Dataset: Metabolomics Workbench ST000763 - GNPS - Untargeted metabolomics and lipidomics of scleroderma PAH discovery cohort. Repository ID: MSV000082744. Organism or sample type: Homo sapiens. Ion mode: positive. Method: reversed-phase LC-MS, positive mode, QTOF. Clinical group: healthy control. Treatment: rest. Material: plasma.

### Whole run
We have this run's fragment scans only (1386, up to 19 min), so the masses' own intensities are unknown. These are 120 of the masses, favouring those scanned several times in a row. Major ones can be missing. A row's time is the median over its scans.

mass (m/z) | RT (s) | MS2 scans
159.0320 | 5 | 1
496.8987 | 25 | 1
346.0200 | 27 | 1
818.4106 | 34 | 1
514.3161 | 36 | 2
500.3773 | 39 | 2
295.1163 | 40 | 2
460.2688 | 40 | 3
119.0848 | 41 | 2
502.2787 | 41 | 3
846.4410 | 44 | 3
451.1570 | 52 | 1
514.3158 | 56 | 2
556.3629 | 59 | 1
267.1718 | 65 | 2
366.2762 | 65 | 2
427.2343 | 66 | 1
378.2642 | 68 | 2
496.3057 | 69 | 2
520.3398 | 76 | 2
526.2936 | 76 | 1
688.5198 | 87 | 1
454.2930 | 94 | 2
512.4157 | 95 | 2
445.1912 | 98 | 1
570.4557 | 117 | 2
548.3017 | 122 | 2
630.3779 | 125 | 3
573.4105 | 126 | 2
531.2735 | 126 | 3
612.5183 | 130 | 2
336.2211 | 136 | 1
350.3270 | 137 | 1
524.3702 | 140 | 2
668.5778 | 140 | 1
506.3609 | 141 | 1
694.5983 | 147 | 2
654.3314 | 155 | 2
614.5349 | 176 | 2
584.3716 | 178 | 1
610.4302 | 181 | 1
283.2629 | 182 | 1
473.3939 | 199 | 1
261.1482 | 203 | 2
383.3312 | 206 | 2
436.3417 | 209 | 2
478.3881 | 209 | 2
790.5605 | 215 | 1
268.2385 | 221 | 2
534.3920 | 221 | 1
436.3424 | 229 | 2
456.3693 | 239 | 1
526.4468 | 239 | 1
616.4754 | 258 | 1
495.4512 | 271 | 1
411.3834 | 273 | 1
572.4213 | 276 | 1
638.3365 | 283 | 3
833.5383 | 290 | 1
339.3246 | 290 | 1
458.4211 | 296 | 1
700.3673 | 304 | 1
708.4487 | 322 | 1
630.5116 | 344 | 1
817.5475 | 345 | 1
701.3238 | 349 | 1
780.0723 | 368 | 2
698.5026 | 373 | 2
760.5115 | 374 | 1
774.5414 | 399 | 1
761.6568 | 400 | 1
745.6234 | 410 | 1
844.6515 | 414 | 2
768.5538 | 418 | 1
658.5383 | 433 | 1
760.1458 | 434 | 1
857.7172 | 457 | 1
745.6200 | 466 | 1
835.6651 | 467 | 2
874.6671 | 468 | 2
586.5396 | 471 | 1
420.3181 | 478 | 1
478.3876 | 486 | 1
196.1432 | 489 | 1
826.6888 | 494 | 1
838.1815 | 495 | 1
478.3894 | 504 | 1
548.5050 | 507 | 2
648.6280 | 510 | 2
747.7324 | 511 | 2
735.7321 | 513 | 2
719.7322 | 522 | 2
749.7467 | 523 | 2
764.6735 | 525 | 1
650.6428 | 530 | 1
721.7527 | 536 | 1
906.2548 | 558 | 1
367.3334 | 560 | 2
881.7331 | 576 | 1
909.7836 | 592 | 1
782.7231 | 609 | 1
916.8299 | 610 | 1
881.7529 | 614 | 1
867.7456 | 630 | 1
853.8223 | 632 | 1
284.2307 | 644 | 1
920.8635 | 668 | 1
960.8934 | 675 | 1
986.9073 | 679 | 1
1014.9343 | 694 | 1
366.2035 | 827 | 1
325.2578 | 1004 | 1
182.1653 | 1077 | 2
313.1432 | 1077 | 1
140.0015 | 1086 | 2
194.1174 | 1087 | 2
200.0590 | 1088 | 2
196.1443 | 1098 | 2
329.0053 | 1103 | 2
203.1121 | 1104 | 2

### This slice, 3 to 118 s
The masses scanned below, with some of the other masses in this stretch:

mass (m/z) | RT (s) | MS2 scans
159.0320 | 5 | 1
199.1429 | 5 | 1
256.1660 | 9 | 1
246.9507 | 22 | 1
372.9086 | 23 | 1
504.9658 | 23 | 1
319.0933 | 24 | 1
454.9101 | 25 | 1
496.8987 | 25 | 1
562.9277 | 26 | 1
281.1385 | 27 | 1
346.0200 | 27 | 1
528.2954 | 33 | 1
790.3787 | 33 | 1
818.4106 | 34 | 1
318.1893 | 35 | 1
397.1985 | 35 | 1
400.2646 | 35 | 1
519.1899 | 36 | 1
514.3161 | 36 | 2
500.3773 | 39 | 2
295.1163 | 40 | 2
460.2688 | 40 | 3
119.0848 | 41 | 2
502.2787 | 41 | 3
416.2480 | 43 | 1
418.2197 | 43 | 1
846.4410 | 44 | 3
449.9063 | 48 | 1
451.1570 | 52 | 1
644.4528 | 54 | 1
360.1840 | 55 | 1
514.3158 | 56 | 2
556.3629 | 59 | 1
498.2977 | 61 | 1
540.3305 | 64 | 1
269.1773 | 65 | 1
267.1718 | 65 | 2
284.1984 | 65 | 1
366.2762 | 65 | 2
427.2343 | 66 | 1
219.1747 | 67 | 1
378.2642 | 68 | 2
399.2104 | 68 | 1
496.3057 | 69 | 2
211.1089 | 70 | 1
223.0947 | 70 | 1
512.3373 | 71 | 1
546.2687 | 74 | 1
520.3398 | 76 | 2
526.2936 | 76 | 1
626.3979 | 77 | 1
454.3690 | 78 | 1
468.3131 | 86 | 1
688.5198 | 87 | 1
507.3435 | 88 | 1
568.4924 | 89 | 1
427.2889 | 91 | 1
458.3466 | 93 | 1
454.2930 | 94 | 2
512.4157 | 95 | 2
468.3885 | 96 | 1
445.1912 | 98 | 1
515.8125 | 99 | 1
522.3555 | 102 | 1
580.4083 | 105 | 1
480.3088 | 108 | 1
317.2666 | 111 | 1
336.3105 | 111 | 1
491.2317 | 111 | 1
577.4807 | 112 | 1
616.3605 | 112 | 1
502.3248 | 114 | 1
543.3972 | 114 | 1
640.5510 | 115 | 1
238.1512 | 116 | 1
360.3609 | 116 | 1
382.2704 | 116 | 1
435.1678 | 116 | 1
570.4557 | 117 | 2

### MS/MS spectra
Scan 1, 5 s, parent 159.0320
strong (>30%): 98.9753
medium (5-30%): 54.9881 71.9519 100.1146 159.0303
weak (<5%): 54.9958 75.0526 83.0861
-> Likely inorganic or metal-containing ion. Estimated probability 0.80.

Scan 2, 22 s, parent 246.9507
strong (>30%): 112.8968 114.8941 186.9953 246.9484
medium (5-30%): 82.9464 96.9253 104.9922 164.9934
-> Likely inorganic or metal-containing ion. Estimated probability 0.80.

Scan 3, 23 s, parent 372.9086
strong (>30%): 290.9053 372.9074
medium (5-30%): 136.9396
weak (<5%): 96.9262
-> Likely inorganic or metal-containing ion. Estimated probability 0.80.

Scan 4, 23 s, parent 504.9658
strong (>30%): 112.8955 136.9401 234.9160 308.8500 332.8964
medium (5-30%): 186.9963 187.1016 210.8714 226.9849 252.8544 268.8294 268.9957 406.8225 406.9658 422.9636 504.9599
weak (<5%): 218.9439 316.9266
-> Likely inorganic or metal-containing ion. Estimated probability 0.80.

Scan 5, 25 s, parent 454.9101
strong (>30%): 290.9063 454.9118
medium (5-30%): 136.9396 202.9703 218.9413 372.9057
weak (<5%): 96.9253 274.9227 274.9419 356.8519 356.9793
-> Likely inorganic or metal-containing ion. Estimated probability 0.80.

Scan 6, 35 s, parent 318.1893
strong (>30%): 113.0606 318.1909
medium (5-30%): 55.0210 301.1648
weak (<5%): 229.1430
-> Losses from the precursor: NH3 to 301.1648. Tentative formulas, best first: C15H28NO6+, score 0.74. Under C15H28NO6+: peaks explained: 301.1648 C15H25O6+, 113.0606 C6H9O2+.

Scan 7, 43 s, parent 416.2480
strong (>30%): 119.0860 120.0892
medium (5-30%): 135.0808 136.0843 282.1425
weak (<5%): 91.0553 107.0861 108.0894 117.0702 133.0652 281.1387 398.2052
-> Small ions: 135.0808 C9H11O+, 119.0860 C9H11+.

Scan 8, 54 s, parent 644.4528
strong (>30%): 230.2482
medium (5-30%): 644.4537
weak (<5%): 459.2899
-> Tentative formulas, best first: C38H62NO7+, score 0.41.

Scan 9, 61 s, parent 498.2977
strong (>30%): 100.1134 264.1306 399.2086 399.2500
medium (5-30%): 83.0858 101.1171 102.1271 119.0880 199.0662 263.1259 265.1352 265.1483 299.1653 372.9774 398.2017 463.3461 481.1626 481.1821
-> Small ions: 102.1271 C6H16N+, 83.0858 C6H11+.

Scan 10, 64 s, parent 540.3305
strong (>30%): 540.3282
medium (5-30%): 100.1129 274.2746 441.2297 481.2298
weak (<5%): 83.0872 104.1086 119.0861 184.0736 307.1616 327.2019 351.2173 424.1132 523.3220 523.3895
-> Small ions: 119.0861 C9H11+, 100.1129 C6H14N+. Tentative formulas, best first: C32H46NO6+, score 0.38.

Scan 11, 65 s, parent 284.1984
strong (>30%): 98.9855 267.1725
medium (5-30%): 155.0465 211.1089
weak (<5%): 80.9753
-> The ion is C12H31NO4P+. Estimated probability 1.00. Likely class: Organic phosphoric acids and derivatives.
Fragment ions: 267.1725 C12H28O4P+ (loss of NH3); 211.1089 C8H20O4P+ (loss of C4H11N); 155.0465 C4H12O4P+ (loss of C8H19N)

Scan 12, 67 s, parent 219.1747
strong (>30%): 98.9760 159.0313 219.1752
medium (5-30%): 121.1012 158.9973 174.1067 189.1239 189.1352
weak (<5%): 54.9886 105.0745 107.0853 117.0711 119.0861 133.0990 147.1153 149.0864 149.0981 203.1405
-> The ion is C15H23O+. May be an in-source fragment. Some main peaks are unassigned, so the spectrum may be mixed.

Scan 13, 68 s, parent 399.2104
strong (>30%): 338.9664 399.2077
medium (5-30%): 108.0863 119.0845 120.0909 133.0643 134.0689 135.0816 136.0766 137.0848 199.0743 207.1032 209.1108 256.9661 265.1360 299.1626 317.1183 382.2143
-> Small ions: 136.0766 C8H10NO+. Often a marker: 136.0766 (tyrosine immonium); isomers are possible.

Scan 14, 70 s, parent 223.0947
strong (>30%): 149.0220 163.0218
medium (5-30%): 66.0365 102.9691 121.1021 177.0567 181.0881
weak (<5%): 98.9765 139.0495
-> The ion is C12H15O4+. A better scan would help confirm this.

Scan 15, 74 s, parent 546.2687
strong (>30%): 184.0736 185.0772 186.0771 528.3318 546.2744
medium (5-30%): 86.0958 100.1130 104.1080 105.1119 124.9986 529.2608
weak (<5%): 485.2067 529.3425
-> Small ions: 104.1080 C5H14NO+, 100.1130 C6H14N+, 86.0958 C5H12N+. Often a marker: 104.1080 (choline); isomers are possible.

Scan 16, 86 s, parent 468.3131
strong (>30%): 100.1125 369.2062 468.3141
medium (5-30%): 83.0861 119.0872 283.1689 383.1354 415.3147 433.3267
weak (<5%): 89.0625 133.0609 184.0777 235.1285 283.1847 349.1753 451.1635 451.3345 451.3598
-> Small ions: 100.1125 C6H14N+, 83.0861 C6H11+.

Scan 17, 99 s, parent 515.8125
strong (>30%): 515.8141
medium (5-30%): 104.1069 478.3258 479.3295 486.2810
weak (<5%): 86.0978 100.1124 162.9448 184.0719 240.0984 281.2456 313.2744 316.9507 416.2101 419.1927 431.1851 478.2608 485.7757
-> Small ions: 104.1069 C5H14NO+, 100.1124 C6H14N+. Often a marker: 104.1069 (choline); isomers are possible.

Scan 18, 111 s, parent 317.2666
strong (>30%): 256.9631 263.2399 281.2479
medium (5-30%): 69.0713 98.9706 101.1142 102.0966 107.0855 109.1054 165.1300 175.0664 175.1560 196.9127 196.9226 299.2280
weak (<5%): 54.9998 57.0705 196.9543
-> The ion is C18H37O4+. A better scan would help confirm this.

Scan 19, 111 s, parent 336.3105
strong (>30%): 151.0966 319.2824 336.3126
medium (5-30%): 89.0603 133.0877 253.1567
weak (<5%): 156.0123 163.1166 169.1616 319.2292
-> [M+NH4]+ of C18H38O4; a weak lead is Triethylene Glycol Monododecyl Ether, CCCCCCCCCCCCOCCOCCOCCO or something close to it. A better scan would help confirm this. Estimated probability 0.67.
Fragment ions: 336.3126 C18H42NO4+ precursor; 151.0966 C6H15O4+ (loss of C12H27N)

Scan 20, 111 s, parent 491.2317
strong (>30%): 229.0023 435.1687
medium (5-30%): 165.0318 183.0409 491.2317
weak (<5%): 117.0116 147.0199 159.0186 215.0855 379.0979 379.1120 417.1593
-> Ion formula probably C23H41O7P2+. Estimated probability 0.59. Likely class: Benzene and substituted derivatives.
Fragment ions: 491.2317 C23H41O7P2+ precursor; 435.1687 C19H33O7P2+ (loss of C4H8); 417.1593 C19H31O6P2+ (loss of C4H10O); 229.0023 C5H11O6P2+; 165.0318 C5H10O4P+

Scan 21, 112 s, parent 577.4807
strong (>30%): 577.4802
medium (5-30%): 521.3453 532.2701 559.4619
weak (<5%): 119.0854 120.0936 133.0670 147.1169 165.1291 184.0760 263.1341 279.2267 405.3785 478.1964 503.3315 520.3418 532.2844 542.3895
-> Ion formula probably C36H65O5+. A better scan would help confirm this.

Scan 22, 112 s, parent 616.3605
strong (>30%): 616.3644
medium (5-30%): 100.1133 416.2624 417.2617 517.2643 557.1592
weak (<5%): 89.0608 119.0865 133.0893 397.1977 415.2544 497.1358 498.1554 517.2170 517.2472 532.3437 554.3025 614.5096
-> Small ions: 119.0865 C9H11+, 89.0608 C4H9O2+. Often a marker: 89.0608 (polyethylene glycol unit); isomers are possible.

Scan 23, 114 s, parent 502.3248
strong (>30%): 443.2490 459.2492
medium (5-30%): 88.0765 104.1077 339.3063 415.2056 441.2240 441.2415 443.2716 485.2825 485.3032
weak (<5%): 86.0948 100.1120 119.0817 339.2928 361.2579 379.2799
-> Ion formula probably C24H50NNaO6P+. A better scan would help confirm this.

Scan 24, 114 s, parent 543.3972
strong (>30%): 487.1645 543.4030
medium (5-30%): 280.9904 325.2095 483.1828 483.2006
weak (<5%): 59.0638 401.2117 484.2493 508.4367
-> Ion formula probably C32H56NaO5+. Another ion of the same compound would help confirm this.

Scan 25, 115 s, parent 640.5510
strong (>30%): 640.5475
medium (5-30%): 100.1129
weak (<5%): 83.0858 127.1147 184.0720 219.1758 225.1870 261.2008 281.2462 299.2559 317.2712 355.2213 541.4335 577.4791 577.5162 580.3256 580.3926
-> Small ions: 100.1129 C6H14N+, 83.0858 C6H11+.

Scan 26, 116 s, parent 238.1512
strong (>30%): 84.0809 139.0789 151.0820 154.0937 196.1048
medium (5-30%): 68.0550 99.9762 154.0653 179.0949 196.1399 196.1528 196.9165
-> Losses from the precursor: C3H6 to 196.1048. Small ions: 84.0809 C5H10N+. Often a marker: 84.0809 (lysine or pipecolate immonium); isomers are possible.

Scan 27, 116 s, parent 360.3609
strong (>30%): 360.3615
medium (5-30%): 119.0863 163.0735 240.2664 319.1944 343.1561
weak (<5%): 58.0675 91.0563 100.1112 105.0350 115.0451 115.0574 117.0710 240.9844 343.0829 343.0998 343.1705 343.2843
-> Ion formula probably C25H46N+.

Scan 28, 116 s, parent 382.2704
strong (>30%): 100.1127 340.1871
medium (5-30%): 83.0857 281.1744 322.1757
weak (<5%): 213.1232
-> Small ions: 100.1127 C6H14N+, 83.0857 C6H11+.

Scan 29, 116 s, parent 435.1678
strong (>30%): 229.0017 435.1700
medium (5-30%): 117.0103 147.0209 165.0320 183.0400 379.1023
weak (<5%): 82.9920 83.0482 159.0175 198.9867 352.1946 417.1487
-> Likely formula C19H32O7P2 ([M+H]+, ion C19H33O7P2+). A better scan would help confirm this. Estimated probability 0.75.
Fragment ions: 435.1700 C19H33O7P2+ precursor; 229.0017 C5H11O6P2+; 165.0320 C5H10O4P+; 147.0209 C5H8O3P+; 83.0482 C5H7O+
Chance of each structure for C19H32O7P2 [M+H]+: CC(C)(C)c1ccc(OP2OCC(CO)(COP(O)O)CO2)c(C(C)(C)C)c1 (in silico) 0.13; something else 0.87

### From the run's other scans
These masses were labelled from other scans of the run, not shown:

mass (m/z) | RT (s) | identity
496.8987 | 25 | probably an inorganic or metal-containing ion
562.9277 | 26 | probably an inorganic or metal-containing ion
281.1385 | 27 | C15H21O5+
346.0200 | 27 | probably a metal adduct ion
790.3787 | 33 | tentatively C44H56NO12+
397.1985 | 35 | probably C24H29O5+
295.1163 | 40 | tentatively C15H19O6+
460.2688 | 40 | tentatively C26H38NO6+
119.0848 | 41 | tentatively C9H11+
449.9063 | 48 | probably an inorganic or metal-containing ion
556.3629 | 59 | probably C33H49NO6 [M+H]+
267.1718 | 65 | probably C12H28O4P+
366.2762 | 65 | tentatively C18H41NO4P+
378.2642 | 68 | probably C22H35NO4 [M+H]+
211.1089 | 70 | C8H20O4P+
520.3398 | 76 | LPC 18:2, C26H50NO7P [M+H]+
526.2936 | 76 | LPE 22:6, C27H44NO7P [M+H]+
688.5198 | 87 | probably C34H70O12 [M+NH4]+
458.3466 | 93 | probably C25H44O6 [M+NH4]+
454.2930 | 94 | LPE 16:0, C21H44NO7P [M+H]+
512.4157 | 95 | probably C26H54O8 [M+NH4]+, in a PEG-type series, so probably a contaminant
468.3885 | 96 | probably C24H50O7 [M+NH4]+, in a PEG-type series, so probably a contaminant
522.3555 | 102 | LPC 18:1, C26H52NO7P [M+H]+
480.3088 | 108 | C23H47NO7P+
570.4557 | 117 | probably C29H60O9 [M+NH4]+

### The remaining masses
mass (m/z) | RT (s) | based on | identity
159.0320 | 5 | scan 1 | probably an inorganic or metal-containing ion
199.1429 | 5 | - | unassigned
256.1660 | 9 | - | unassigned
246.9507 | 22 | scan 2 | probably an inorganic or metal-containing ion
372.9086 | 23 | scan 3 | probably an inorganic or metal-containing ion
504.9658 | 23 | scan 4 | probably an inorganic or metal-containing ion
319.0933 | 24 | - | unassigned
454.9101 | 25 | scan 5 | probably an inorganic or metal-containing ion
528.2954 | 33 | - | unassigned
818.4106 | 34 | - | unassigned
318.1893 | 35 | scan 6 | unassigned
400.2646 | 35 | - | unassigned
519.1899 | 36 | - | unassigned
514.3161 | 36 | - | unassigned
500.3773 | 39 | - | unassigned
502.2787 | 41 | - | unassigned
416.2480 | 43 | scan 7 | unassigned
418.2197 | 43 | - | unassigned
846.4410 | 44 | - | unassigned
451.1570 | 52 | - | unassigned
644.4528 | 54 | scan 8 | unassigned
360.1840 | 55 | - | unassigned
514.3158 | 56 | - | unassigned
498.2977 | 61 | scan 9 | unassigned
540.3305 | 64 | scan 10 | unassigned
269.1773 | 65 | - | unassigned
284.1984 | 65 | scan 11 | C12H31NO4P+
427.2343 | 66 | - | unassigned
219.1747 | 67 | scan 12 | probably C15H23O+ (the spectrum may be mixed)
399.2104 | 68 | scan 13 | unassigned
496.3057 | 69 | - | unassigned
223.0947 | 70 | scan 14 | probably C12H15O4+
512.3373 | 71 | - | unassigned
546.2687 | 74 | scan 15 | unassigned
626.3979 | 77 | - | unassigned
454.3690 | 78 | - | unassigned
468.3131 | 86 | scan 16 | unassigned
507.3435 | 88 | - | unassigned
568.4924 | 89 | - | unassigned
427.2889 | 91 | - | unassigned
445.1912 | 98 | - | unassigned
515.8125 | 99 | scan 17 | unassigned
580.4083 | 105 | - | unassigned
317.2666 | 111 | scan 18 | probably C18H37O4+
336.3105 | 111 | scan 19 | tentatively Triethylene Glycol Monododecyl Ether or an isomer, C18H38O4 [M+NH4]+, usually a lab contaminant
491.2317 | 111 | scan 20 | tentatively C23H41O7P2+
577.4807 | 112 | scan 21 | tentatively C36H65O5+
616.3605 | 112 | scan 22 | unassigned
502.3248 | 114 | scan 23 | tentatively C24H50NNaO6P+
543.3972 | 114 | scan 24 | tentatively C32H56NaO5+
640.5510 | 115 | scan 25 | unassigned
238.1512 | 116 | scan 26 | unassigned
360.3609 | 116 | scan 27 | tentatively C25H46N+
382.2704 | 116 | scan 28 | unassigned
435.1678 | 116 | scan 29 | probably C19H32O7P2 [M+H]+